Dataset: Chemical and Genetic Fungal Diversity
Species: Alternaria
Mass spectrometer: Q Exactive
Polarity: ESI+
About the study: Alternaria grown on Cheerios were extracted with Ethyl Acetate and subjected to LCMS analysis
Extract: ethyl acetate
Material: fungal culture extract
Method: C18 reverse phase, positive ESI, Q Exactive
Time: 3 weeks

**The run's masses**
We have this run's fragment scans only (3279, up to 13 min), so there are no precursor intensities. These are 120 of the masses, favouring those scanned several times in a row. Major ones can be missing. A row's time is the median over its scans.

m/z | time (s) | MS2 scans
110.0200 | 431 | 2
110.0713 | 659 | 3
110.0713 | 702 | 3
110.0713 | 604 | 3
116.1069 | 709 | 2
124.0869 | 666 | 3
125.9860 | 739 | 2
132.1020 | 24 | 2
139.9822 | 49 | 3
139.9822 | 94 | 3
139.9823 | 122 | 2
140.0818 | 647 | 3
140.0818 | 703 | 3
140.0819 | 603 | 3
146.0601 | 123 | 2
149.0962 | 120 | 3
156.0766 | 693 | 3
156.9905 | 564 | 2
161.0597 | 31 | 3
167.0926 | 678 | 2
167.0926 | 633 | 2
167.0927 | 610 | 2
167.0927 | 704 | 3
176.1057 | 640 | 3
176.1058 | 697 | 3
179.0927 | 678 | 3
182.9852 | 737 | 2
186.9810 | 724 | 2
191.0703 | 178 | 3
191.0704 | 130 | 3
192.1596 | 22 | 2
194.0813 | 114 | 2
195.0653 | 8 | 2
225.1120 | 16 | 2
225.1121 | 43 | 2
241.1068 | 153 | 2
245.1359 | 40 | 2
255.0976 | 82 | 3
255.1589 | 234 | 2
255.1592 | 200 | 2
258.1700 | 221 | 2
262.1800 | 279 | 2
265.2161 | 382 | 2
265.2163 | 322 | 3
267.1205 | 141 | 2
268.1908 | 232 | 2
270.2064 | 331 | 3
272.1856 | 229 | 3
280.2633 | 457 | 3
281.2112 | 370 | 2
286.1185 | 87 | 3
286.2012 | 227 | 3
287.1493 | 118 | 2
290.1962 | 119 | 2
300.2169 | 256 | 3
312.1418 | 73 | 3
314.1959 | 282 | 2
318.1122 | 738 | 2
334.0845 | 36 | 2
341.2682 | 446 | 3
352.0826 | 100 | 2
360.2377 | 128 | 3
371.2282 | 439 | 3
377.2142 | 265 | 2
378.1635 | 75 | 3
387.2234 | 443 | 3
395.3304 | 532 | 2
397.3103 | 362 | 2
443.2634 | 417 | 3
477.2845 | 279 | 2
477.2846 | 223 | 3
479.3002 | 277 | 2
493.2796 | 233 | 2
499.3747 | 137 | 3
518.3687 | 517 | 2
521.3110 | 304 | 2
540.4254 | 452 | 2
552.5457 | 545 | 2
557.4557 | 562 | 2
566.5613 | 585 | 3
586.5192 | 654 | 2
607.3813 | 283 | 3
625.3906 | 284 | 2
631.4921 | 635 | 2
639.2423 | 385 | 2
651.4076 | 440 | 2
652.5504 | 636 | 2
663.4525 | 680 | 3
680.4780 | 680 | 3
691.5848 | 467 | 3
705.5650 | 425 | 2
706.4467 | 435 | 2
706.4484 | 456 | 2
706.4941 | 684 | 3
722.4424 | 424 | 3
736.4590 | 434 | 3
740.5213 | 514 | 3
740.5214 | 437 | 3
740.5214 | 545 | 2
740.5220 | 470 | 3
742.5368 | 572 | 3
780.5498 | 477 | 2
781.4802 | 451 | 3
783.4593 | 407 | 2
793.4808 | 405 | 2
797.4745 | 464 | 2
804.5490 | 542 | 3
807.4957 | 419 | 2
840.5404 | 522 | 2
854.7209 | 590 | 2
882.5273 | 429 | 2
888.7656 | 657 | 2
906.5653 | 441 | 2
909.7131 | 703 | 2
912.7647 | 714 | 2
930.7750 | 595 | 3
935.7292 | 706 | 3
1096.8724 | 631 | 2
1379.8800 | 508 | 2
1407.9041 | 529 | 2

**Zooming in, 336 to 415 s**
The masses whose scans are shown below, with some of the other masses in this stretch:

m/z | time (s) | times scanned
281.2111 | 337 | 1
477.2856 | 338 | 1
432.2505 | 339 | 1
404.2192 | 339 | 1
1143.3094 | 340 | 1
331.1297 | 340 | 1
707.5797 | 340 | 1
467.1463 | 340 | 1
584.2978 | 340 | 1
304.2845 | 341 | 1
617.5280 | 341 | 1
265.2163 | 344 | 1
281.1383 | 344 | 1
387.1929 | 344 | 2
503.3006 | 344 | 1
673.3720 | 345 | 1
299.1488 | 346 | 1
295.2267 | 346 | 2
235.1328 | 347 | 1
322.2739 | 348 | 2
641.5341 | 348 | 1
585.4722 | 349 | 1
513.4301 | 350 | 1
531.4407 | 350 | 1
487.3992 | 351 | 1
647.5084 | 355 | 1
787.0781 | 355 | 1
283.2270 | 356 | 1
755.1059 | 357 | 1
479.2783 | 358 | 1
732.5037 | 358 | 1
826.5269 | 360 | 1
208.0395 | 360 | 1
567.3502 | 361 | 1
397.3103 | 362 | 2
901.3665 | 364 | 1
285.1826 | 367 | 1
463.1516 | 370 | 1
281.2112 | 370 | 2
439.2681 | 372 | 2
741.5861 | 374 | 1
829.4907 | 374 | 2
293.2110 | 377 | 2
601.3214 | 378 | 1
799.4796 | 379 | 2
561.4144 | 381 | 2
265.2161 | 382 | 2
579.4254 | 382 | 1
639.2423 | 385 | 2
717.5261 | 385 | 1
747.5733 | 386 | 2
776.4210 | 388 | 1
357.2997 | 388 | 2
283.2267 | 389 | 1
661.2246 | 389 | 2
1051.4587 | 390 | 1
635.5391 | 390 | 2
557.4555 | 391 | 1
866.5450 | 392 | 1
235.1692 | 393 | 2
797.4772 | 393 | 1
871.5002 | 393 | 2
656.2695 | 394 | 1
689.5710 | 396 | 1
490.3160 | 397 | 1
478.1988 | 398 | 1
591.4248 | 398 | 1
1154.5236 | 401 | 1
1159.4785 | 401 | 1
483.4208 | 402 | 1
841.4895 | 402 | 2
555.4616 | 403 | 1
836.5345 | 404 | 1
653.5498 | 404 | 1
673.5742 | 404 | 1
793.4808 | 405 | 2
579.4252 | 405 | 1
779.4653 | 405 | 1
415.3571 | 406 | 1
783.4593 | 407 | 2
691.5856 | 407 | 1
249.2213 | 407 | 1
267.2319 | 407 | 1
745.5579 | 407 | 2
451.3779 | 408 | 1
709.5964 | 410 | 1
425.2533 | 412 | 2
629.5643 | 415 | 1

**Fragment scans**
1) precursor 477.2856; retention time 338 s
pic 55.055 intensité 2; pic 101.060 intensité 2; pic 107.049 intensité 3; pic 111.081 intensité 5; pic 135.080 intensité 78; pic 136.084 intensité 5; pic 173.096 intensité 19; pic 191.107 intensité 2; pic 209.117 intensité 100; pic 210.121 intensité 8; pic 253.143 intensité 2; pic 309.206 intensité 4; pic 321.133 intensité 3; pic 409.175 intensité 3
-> Likely CCCCOCCOCC(O)COc1ccc(C(C)(C)c2ccc(OCC(O)CO)cc2)cc1 (C27H40O7, [M+H]+). Class: Benzene and substituted derivatives.
Structure candidates for C27H40O7 [M+H]+, most likely first:
- 0.73 CCCCOCCOCC(O)COc1ccc(C(C)(C)c2ccc(OCC(O)CO)cc2)cc1
- 0.27 something else
Assigned peaks:
- 111.081 C7H11O+
- 135.080 C9H11O+
- 173.096 C12H13O+
- 209.117 C12H17O3+ from *C(C)(C)c1ccc(OCC(O)CO)cc1

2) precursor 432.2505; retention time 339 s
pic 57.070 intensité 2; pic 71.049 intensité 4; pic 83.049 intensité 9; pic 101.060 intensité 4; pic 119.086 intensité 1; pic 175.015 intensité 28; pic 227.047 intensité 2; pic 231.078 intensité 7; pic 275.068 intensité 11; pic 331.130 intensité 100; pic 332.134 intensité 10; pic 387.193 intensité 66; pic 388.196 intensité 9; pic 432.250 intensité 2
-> Precursor loses C2H7N to 387.193. By mass alone: 83.049 C5H7O+. Candidate ion formulas, none certain: C21H39NO6P+, score 0.35.

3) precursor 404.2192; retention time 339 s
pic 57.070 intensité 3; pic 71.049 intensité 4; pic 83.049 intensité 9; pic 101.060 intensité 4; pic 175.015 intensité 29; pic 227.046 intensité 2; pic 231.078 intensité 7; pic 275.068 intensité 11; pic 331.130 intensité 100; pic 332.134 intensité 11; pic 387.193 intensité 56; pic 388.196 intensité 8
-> Likely metal adduct ion.

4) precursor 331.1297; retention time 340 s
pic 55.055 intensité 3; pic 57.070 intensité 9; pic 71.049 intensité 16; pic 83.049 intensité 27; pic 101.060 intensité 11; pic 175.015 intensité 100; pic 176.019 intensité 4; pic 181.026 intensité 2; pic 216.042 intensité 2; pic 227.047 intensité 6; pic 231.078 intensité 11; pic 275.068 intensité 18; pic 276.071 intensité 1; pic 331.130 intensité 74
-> Precursor loses C4H8 to 275.068. By mass alone: 101.060 C5H9O2+, 83.049 C5H7O+, 71.049 C4H7O+, 57.070 C4H9+. Candidate ion formulas, none certain: C15H24O6P+, score 0.28.

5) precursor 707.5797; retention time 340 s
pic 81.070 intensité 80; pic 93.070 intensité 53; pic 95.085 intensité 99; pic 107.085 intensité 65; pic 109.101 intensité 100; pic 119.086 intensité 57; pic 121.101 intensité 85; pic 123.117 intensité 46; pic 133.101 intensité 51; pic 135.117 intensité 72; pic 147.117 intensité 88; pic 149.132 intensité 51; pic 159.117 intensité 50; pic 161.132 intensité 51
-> By mass alone: 161.132 C12H17+, 159.117 C12H15+, 149.132 C11H17+, 147.117 C11H15+, 135.117 C10H15+, 133.101 C10H13+, 123.117 C9H15+, 119.086 C9H11+, 109.101 C8H13+, 107.085 C8H11+, 95.085 C7H11+, 93.070 C7H9+, 81.070 C6H9+. Candidate ion formulas, none certain: C43H79O7+, score 0.36.

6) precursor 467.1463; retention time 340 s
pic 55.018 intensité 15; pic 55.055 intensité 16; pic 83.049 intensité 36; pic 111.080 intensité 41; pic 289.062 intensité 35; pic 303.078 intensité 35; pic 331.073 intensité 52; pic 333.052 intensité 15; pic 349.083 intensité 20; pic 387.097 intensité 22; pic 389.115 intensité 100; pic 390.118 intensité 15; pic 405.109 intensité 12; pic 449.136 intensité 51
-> Ion C23H28ClO8+, likely [M+H]+ of C23H27ClO8; structure open.
Assigned peaks:
- 55.018 C3H3O+
- 55.055 C4H7+
- 83.049 C5H7O+
- 111.080 C7H11O+
- 289.062 C16H14ClO3+ loss of C7H14O5
- 303.078 C17H16ClO3+ loss of C6H12O5
- 331.073 C18H16ClO4+ loss of C5H12O4
- 333.052 C17H14ClO5+ loss of C6H14O3
- 349.083 C18H18ClO5+ loss of C5H10O3
- 389.115 C21H22ClO5+ loss of C2H6O3
- 405.109 C21H22ClO6+ loss of C2H6O2
- 449.136 C23H26ClO7+ loss of H2O

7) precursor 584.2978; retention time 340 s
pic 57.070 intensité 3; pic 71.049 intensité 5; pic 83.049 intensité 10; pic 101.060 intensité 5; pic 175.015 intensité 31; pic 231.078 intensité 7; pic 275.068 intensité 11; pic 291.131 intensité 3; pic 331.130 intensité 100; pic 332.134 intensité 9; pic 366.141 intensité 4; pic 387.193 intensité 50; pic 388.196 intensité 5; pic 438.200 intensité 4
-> Candidate ion formulas, none certain: C29H47NO9P+, score 0.73. Under C29H47NO9P+: fragments: 387.193 C19H32O6P+, 331.130 C15H24O6P+, 275.068 C11H16O6P+, 231.078 C10H16O4P+, 175.015 C6H8O4P+, 101.060 C5H9O2+, 83.049 C5H7O+, 71.049 C4H7O+.

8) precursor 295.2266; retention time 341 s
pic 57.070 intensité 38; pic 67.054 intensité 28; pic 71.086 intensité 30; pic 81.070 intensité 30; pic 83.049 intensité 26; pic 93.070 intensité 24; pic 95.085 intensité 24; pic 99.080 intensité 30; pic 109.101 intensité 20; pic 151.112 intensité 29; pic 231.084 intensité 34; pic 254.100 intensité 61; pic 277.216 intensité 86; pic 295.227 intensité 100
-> Ion C18H31O3+, likely [M+H]+ of C18H30O3; structure open.
Assigned peaks:
- 57.070 C4H9+
- 67.054 C5H7+
- 71.086 C5H11+
- 81.070 C6H9+
- 83.049 C5H7O+
- 93.070 C7H9+
- 95.085 C7H11+
- 99.080 C6H11O+ loss of C12H20O2
- 109.101 C8H13+ loss of C10H18O3
- 151.112 C10H15O+ loss of C8H16O2
- 277.216 C18H29O2+ loss of H2O
- 295.227 C18H31O3+ precursor

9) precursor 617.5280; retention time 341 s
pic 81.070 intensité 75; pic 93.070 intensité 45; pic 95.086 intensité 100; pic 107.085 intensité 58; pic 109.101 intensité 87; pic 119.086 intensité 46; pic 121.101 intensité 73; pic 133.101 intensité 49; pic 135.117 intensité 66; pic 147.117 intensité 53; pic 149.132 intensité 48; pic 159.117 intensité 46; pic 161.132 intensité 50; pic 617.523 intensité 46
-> Formula only (level 4): ion C43H69O2+; adduct uncertain.
Assigned peaks:
- 81.070 C6H9+
- 93.070 C7H9+
- 95.086 C7H11+
- 107.085 C8H11+
- 109.101 C8H13+
- 119.086 C9H11+
- 133.101 C10H13+
- 135.117 C10H15+
- 147.117 C11H15+
- 149.132 C11H17+
- 159.117 C12H15+
- 161.132 C12H17+
- 617.523 C43H69O2+ precursor

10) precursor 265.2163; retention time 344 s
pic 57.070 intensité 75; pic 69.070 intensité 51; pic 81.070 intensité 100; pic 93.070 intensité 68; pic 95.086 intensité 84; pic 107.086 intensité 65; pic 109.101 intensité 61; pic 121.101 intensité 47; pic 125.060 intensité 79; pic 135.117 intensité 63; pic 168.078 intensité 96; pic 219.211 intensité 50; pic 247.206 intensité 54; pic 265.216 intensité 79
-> Ion formula C17H29O2+; adduct and structure open. A better scan would help confirm this.
Assigned peaks:
- 57.070 C4H9+
- 69.070 C5H9+ loss of C12H20O2
- 81.070 C6H9+ loss of C11H20O2
- 93.070 C7H9+ loss of C10H20O2
- 95.086 C7H11+ loss of C10H18O2
- 107.086 C8H11+ loss of C9H18O2
- 109.101 C8H13+ loss of C9H16O2
- 125.060 C7H9O2+ loss of C10H20
- 135.117 C10H15+ loss of C7H14O2
- 219.211 C16H27+ loss of CH2O2
- 247.206 C17H27O+ loss of H2O
- 265.216 C17H29O2+ precursor

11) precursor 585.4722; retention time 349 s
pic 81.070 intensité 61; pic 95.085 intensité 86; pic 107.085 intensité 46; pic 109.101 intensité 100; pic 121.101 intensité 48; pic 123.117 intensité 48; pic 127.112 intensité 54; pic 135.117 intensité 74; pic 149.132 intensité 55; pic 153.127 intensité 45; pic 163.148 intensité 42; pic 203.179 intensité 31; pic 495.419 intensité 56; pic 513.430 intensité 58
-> Best formula C34H64O7 as [M+H]+; not identified further.
Assigned peaks:
- 81.070 C6H9+
- 95.085 C7H11+
- 107.085 C8H11+
- 109.101 C8H13+
- 123.117 C9H15+
- 127.112 C8H15O+
- 135.117 C10H15+
- 149.132 C11H17+
- 153.127 C10H17O+
- 163.148 C12H19+
- 203.179 C15H23+
- 495.419 C34H55O2+
- 513.430 C34H57O3+

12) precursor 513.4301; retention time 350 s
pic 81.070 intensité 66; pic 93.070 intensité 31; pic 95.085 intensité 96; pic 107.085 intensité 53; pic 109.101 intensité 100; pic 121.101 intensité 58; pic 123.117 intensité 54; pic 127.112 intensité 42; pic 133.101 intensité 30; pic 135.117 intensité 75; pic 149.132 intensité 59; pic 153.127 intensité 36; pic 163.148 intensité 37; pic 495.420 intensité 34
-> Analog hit: Uvaol | CC1CCC2(CO)CCC3(C)C(=CCC4C5(C)CCC(O)C(C)(C)C5CCC43C)C2C1C | [M+H]+ | delta +70.0419 | +C4H6O. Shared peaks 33, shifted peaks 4. Formula C34H56O3, [M+H]+. The formula is firmer than the structure.
Assigned peaks:
- 81.070 C6H9+
- 93.070 C7H9+
- 95.085 C7H11+
- 107.085 C8H11+
- 109.101 C8H13+
- 123.117 C9H15+
- 127.112 C8H15O+
- 133.101 C10H13+
- 135.117 C10H15+
- 149.132 C11H17+
- 153.127 C10H17O+
- 163.148 C12H19+

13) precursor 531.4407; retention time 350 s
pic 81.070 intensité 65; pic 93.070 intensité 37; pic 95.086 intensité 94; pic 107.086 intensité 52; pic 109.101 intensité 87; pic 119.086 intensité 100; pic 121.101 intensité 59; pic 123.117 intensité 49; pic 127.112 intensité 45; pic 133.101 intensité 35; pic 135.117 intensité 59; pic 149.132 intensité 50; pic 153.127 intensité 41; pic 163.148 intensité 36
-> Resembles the [M+H]+ spectrum of Panaxadiol (CC1(C)CCCC(C)(C2CCC3(C)C2C(O)CC2C4(C)CCC(O)C(C)(C)C4CCC23C)O1, m/z 461.3989); the precursor differs by +C4H6O. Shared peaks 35, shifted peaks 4. Ion C34H59O4+, neutral C34H58O4. The scaffold is a hypothesis.
Assigned peaks:
- 81.070 C6H9+
- 93.070 C7H9+
- 95.086 C7H11+
- 107.086 C8H11+
- 109.101 C8H13+
- 119.086 C9H11+
- 123.117 C9H15+
- 127.112 C8H15O+
- 133.101 C10H13+
- 135.117 C10H15+
- 149.132 C11H17+
- 153.127 C10H17O+
- 163.148 C12H19+

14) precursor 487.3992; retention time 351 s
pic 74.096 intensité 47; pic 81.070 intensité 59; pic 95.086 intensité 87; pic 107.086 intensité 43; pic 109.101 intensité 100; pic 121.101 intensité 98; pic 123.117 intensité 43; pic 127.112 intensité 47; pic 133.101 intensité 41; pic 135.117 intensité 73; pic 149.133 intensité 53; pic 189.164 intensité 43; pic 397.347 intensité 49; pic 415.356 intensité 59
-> Ion C28H55O6+, likely [M+H]+ of C28H54O6; structure open.
Assigned peaks:
- 81.070 C6H9+
- 95.086 C7H11+
- 107.086 C8H11+
- 109.101 C8H13+
- 123.117 C9H15+
- 127.112 C8H15O+
- 133.101 C10H13+
- 135.117 C10H15+
- 149.133 C11H17+
- 189.164 C14H21+
- 397.347 C28H45O+
- 415.356 C28H47O2+

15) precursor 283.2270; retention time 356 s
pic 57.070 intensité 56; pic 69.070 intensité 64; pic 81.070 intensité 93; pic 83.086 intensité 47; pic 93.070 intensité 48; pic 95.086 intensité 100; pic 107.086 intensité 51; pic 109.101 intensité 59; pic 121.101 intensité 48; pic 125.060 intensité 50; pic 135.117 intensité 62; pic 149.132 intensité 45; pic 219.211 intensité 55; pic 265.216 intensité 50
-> Ion formula C17H31O3+; adduct and structure open.
Assigned peaks:
- 57.070 C4H9+
- 69.070 C5H9+
- 81.070 C6H9+
- 83.086 C6H11+
- 93.070 C7H9+ loss of C10H22O3
- 95.086 C7H11+ loss of C10H20O3
- 107.086 C8H11+ loss of C9H20O3
- 109.101 C8H13+ loss of C9H18O3
- 125.060 C7H9O2+ loss of C10H22O
- 135.117 C10H15+ loss of C7H16O3
- 149.132 C11H17+ loss of C6H14O3
- 219.211 C16H27+ loss of CH2O2 + H2O
- 265.216 C17H29O2+ loss of H2O

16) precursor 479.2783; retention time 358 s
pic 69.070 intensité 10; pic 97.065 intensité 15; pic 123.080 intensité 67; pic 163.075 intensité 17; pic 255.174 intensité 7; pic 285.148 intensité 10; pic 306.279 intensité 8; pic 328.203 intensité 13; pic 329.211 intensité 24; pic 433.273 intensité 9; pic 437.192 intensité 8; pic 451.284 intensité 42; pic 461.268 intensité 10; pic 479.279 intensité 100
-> Formula only (level 4): ion C30H39O5+; adduct uncertain.
Assigned peaks:
- 69.070 C5H9+
- 97.065 C6H9O+
- 123.080 C8H11O+
- 163.075 C10H11O2+
- 255.174 C18H23O+
- 285.148 C18H21O3+ loss of C12H18O2
- 328.203 C21H28O3+•
- 329.211 C21H29O3+ loss of C9H10O2
- 433.273 C29H37O3+ loss of CH2O2
- 451.284 C29H39O4+ loss of CO
- 461.268 C30H37O4+ loss of H2O
- 479.279 C30H39O5+ precursor

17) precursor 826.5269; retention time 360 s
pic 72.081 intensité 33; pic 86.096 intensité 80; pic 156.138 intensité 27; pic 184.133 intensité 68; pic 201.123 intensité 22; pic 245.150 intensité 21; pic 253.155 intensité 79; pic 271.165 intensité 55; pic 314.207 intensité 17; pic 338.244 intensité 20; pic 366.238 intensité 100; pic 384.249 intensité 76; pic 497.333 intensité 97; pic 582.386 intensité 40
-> By mass alone: 156.138 C9H18NO+, 86.096 C5H12N+, 72.081 C4H10N+. Possible markers: 86.096 (leucine or isoleucine immonium).

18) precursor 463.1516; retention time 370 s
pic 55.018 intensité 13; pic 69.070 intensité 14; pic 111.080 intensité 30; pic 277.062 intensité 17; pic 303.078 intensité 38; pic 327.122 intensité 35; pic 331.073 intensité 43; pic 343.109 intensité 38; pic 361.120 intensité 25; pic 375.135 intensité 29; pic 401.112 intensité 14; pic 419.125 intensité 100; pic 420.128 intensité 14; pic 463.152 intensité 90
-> Ion formula probably C24H28ClO7+.
Assigned peaks:
- 55.018 C3H3O+
- 69.070 C5H9+
- 111.080 C7H11O+
- 277.062 C15H14ClO3+ loss of C9H14O4
- 303.078 C17H16ClO3+ loss of C7H12O4
- 331.073 C18H16ClO4+ loss of C6H12O3
- 343.109 C20H20ClO3+ loss of C4H8O4
- 361.120 C20H22ClO4+ loss of C4H6O3
- 375.135 C21H24ClO4+ loss of C3H4O3
- 419.125 C22H24ClO6+ loss of C2H4O
- 463.152 C24H28ClO7+ precursor

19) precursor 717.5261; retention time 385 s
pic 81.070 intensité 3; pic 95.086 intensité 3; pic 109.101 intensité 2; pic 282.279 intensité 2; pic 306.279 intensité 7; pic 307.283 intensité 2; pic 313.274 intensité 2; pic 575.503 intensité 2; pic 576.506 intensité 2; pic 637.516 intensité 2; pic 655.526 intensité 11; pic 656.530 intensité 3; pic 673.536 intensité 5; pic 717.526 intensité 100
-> Ion formula probably C39H75NO8P+. What was isolated is the M+1 isotope of that ion.

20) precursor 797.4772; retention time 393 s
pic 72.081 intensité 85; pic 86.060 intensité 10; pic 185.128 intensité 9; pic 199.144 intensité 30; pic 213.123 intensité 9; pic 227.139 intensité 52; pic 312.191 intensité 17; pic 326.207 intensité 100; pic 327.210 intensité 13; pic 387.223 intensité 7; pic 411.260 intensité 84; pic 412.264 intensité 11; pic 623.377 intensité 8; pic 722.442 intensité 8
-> By mass alone: 86.060 C4H8NO+, 72.081 C4H10N+.

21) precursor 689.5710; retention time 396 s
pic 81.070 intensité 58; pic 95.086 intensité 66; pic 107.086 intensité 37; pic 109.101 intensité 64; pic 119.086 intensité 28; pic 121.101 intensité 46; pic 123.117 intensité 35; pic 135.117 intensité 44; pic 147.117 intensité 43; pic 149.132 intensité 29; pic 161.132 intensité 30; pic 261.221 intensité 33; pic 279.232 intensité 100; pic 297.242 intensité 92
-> Candidate ion formulas, none certain: C43H77O6+, score 0.90. Top candidate: [M+H]+ of C43H76O6. Under C43H77O6+: fragments: 297.242 C18H33O3+, 279.232 C18H31O2+, 261.221 C18H29O+, 161.132 C12H17+, 149.132 C11H17+, 147.117 C11H15+, 135.117 C10H15+, 123.117 C9H15+, 119.086 C9H11+, 109.101 C8H13+, 107.086 C8H11+, 95.086 C7H11+, 81.070 C6H9+.

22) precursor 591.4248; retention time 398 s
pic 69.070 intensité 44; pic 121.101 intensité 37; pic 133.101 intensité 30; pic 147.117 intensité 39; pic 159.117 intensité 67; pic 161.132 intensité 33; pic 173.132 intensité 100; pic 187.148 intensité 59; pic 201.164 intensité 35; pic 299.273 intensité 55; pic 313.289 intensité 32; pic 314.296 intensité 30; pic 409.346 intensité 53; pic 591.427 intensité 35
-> Ion formula C35H59O7+; adduct and structure open. Class: Steroids and steroid derivatives.
Assigned peaks:
- 69.070 C5H9+
- 133.101 C10H13+
- 147.117 C11H15+
- 159.117 C12H15+
- 161.132 C12H17+
- 173.132 C13H17+
- 187.148 C14H19+
- 201.164 C15H21+
- 299.273 C22H35+
- 313.289 C23H37+
- 314.296 C23H38+•
- 409.346 C29H45O+ loss of C6H14O6
- 591.427 C35H59O7+ precursor

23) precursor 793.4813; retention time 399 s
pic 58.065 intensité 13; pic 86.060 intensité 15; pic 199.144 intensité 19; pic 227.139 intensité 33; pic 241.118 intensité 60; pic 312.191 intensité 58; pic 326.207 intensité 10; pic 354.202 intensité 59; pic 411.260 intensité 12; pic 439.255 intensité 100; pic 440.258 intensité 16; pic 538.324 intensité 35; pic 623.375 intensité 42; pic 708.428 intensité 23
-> By mass alone: 86.060 C4H8NO+, 58.065 C3H8N+.

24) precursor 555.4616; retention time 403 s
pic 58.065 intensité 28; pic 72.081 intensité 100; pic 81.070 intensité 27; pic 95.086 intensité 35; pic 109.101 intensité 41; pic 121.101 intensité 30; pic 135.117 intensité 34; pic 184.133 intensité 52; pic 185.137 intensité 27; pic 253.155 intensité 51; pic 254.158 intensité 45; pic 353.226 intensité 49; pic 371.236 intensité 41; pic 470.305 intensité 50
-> By mass alone: 135.117 C10H15+, 109.101 C8H13+, 95.086 C7H11+, 81.070 C6H9+, 72.081 C4H10N+, 58.065 C3H8N+.

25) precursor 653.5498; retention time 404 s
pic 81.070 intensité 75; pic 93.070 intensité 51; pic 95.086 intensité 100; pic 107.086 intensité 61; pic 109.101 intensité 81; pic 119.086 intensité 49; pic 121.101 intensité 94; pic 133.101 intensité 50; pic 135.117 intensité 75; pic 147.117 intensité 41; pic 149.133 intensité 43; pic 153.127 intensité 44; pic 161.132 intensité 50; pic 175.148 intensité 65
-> Precursor ion composition C43H73O4+; no structure assigned.
Assigned peaks:
- 81.070 C6H9+
- 93.070 C7H9+
- 95.086 C7H11+
- 107.086 C8H11+
- 109.101 C8H13+
- 119.086 C9H11+
- 133.101 C10H13+
- 135.117 C10H15+
- 147.117 C11H15+
- 149.133 C11H17+
- 153.127 C10H17O+
- 161.132 C12H17+
- 175.148 C13H19+

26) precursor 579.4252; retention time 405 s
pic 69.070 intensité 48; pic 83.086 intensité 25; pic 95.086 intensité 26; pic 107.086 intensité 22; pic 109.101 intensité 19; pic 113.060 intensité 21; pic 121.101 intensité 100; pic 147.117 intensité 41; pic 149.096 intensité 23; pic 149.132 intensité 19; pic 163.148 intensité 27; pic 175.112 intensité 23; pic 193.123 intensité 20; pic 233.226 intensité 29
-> Ion C34H59O7+, likely [M+H]+ of C34H58O7; structure open.
Assigned peaks:
- 69.070 C5H9+
- 83.086 C6H11+
- 95.086 C7H11+
- 107.086 C8H11+
- 109.101 C8H13+
- 113.060 C6H9O2+
- 147.117 C11H15+
- 149.096 C10H13O+
- 149.132 C11H17+
- 163.148 C12H19+
- 175.112 C12H15O+
- 193.123 C12H17O2+
- 233.226 C17H29+

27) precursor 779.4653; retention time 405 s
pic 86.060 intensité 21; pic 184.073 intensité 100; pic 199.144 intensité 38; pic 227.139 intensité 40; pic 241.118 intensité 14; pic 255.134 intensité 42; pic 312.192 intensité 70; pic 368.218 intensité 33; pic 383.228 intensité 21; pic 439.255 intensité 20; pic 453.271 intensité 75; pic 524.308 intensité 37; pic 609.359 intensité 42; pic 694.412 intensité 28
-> By mass alone: 86.060 C4H8NO+.

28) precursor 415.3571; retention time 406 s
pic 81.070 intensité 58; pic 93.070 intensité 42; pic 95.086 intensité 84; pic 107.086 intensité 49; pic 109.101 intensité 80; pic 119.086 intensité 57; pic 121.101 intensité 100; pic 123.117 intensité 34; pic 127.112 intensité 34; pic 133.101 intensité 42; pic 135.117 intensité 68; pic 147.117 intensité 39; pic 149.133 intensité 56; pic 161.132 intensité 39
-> Ion formula C28H47O2+; adduct and structure open.
Assigned peaks:
- 81.070 C6H9+
- 93.070 C7H9+
- 95.086 C7H11+
- 107.086 C8H11+
- 109.101 C8H13+
- 119.086 C9H11+
- 123.117 C9H15+
- 127.112 C8H15O+
- 133.101 C10H13+
- 135.117 C10H15+
- 147.117 C11H15+
- 149.133 C11H17+
- 161.132 C12H17+

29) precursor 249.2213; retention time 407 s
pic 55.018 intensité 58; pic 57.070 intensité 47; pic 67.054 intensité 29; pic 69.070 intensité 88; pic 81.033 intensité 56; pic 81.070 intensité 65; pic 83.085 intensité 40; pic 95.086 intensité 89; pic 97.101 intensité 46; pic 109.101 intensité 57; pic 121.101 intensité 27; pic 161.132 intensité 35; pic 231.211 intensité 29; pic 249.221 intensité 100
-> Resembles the [M+H-H2O]+ spectrum of FA 18:1 (m/z 265.2526); the precursor differs by -CH4. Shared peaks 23, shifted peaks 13. Ion formula C17H29O+. The link is tentative.
Assigned peaks:
- 55.018 C3H3O+ loss of C14H26
- 57.070 C4H9+ loss of C13H20O
- 67.054 C5H7+ loss of C12H22O
- 69.070 C5H9+ loss of C12H20O
- 81.033 C5H5O+ loss of C12H24
- 81.070 C6H9+ loss of C11H20O
- 83.085 C6H11+ loss of C11H18O
- 95.086 C7H11+ loss of C10H18O
- 97.101 C7H13+ loss of C10H16O
- 109.101 C8H13+ loss of C9H16O
- 161.132 C12H17+ loss of C5H12O
- 231.211 C17H27+ loss of H2O
- 249.221 C17H29O+ precursor

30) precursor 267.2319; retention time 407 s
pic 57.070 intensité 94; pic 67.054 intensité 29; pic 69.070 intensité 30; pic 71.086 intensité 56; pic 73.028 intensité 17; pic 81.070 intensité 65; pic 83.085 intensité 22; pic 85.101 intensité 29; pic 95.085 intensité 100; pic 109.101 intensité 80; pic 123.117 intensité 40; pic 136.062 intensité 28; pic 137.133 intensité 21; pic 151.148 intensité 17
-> Ion formula C17H31O2+; adduct and structure open.
Assigned peaks:
- 57.070 C4H9+
- 67.054 C5H7+
- 69.070 C5H9+ loss of C12H22O2
- 71.086 C5H11+ loss of C12H20O2
- 73.028 C3H5O2+ loss of C14H26
- 81.070 C6H9+ loss of C11H22O2
- 83.085 C6H11+ loss of C11H20O2
- 85.101 C6H13+ loss of C11H18O2
- 95.085 C7H11+ loss of C10H20O2
- 109.101 C8H13+ loss of C9H18O2
- 123.117 C9H15+ loss of C8H16O2
- 137.133 C10H17+ loss of C7H14O2
- 151.148 C11H19+ loss of C6H12O2

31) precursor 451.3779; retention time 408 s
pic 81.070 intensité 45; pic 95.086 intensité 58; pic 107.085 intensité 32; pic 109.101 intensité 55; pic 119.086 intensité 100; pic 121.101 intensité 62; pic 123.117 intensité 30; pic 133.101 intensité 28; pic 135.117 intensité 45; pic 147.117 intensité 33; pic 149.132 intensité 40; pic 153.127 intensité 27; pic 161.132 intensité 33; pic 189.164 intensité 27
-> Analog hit: Panaxatriol | CC1(C)CCCC(C)(C2CCC3(C)C2C(O)CC2C4(C)CCC(O)C(C)(C)C4C(O)CC23C)O1 | [M+H]+ | delta -26.0157 | -C2H2. 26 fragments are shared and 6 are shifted. Likely C28H50O4, observed as [M+H]+. The scaffold is a hypothesis.
Assigned peaks:
- 81.070 C6H9+
- 95.086 C7H11+
- 107.085 C8H11+
- 109.101 C8H13+
- 119.086 C9H11+
- 123.117 C9H15+
- 133.101 C10H13+
- 135.117 C10H15+
- 147.117 C11H15+
- 149.132 C11H17+
- 161.132 C12H17+
- 189.164 C14H21+

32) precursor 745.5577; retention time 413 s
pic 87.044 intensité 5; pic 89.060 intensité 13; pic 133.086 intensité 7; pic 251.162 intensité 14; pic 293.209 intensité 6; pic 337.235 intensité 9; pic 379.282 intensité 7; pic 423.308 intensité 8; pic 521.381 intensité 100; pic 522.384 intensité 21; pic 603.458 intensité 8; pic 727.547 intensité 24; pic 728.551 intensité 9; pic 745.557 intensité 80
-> Precursor loses H2O to 727.547. By mass alone: 133.086 C6H13O3+, 89.060 C4H9O2+.

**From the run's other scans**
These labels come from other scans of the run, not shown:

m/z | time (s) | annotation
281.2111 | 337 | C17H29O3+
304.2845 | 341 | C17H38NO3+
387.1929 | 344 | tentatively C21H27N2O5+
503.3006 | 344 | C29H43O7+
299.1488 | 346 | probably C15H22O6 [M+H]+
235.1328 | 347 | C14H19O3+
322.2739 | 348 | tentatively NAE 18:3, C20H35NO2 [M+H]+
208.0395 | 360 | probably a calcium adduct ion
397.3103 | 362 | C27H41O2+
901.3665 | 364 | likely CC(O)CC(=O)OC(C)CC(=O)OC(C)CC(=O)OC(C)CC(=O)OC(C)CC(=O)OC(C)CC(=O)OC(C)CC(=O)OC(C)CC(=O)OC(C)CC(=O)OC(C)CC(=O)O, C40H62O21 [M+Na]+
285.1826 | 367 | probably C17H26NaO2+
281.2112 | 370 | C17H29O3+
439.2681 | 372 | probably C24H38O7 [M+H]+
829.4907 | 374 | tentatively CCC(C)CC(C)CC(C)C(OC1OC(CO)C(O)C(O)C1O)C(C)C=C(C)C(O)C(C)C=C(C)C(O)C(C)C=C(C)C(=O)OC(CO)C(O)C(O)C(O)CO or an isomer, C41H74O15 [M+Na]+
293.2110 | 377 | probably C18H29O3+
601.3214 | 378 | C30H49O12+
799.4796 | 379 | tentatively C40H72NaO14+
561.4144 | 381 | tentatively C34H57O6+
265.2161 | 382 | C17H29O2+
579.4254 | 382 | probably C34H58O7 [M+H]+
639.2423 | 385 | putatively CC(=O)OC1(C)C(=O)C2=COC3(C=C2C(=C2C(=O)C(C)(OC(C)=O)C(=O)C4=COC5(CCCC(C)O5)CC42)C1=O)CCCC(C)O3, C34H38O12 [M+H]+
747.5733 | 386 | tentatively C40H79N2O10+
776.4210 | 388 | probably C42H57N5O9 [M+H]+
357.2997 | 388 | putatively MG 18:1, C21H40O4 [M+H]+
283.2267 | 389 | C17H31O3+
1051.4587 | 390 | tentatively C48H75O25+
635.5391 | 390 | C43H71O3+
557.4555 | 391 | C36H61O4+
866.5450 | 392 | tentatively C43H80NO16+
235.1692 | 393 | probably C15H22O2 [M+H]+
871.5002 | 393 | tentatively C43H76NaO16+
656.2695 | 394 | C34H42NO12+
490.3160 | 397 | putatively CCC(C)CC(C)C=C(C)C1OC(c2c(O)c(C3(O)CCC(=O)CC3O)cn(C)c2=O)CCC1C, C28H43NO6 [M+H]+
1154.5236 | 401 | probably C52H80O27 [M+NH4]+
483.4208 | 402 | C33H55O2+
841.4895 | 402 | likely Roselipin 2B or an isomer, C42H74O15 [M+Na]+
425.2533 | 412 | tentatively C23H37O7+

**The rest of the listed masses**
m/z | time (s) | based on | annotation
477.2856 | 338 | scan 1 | likely CCCCOCCOCC(O)COc1ccc(C(C)(C)c2ccc(OCC(O)CO)cc2)cc1, C27H40O7 [M+H]+, usually a lab contaminant
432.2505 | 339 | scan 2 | unknown
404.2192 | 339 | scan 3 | probably a metal adduct ion
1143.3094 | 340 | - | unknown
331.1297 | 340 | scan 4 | unknown
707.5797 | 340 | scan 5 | unknown
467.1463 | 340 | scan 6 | probably C23H27ClO8 [M+H]+
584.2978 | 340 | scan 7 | unknown
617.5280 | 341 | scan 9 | C43H69O2+
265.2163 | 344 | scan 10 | probably C17H29O2+
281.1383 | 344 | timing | probably [M+H-H2O]+ of the molecule that gives 299.1488 (C15H22O6)
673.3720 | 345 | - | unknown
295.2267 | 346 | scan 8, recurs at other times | probably C18H30O3 [M+H]+ (perhaps background, or a peak's tail)
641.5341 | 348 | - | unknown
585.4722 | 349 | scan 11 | probably C34H64O7 [M+H]+
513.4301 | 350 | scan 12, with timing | probably [M+H-H2O]+ of the molecule that gives 531.4407 (C34H58O4)
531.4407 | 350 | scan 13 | probably C34H58O4 [M+H]+
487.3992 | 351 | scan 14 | probably C28H54O6 [M+H]+
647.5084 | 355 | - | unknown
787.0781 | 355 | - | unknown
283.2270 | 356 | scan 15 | C17H31O3+
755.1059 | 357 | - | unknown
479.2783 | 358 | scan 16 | C30H39O5+
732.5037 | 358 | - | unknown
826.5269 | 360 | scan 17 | unknown
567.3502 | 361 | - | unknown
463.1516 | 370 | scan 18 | tentatively C24H28ClO7+
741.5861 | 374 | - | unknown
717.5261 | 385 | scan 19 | perhaps an isotope peak of C39H75NO8P+
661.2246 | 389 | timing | probably [M+Na]+ of the molecule that gives 639.2423 (C34H38O12)
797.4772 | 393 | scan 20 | unknown
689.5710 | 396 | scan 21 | unknown
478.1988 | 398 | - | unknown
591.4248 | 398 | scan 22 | C35H59O7+
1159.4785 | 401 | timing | probably [M+Na]+ of the molecule that gives 1154.5236 (C52H80O27)
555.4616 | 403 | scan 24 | unknown
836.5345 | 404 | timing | probably [M+NH4]+ of the molecule that gives 841.4895 (likely Roselipin 2B or an isomer)
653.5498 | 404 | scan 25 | C43H73O4+
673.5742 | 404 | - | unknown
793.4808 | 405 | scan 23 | unknown
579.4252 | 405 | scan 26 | probably C34H58O7 [M+H]+
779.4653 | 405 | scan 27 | unknown
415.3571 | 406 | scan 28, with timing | probably [M+H-2H2O]+ of the molecule that gives 451.3779 (C28H50O4)
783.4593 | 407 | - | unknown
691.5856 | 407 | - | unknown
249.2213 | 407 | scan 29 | C17H29O+
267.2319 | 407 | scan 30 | C17H31O2+
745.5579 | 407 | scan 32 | unknown
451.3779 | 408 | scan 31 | probably C28H50O4 [M+H]+
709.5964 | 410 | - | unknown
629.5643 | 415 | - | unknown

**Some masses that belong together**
- At 346 s, 2 masses probably come from one molecule, C15H22O6: 299.1488 [M+H]+ and 281.1383 [M+H-H2O]+.
- At 350 s, 2 masses probably come from one molecule, C34H58O4: 531.4407 [M+H]+ and 513.4301 [M+H-H2O]+.
- At 385 s, 2 masses probably come from one molecule, putatively CC(=O)OC1(C)C(=O)C2=COC3(C=C2C(=C2C(=O)C(C)(OC(C)=O)C(=O)C4=COC5(CCCC(C)O5)CC42)C1=O)CCCC(C)O3 (C34H38O12): 639.2423 [M+H]+ and 661.2246 [M+Na]+.
- At 401 s, 2 masses probably come from one molecule, C52H80O27: 1154.5236 [M+NH4]+ and 1159.4785 [M+Na]+.
- At 402 s, 2 masses probably come from one molecule, likely Roselipin 2B or an isomer (C42H74O15): 841.4895 [M+Na]+ and 836.5345 [M+NH4]+.
- At 408 s, 2 masses probably come from one molecule, C28H50O4: 451.3779 [M+H]+ and 415.3571 [M+H-2H2O]+.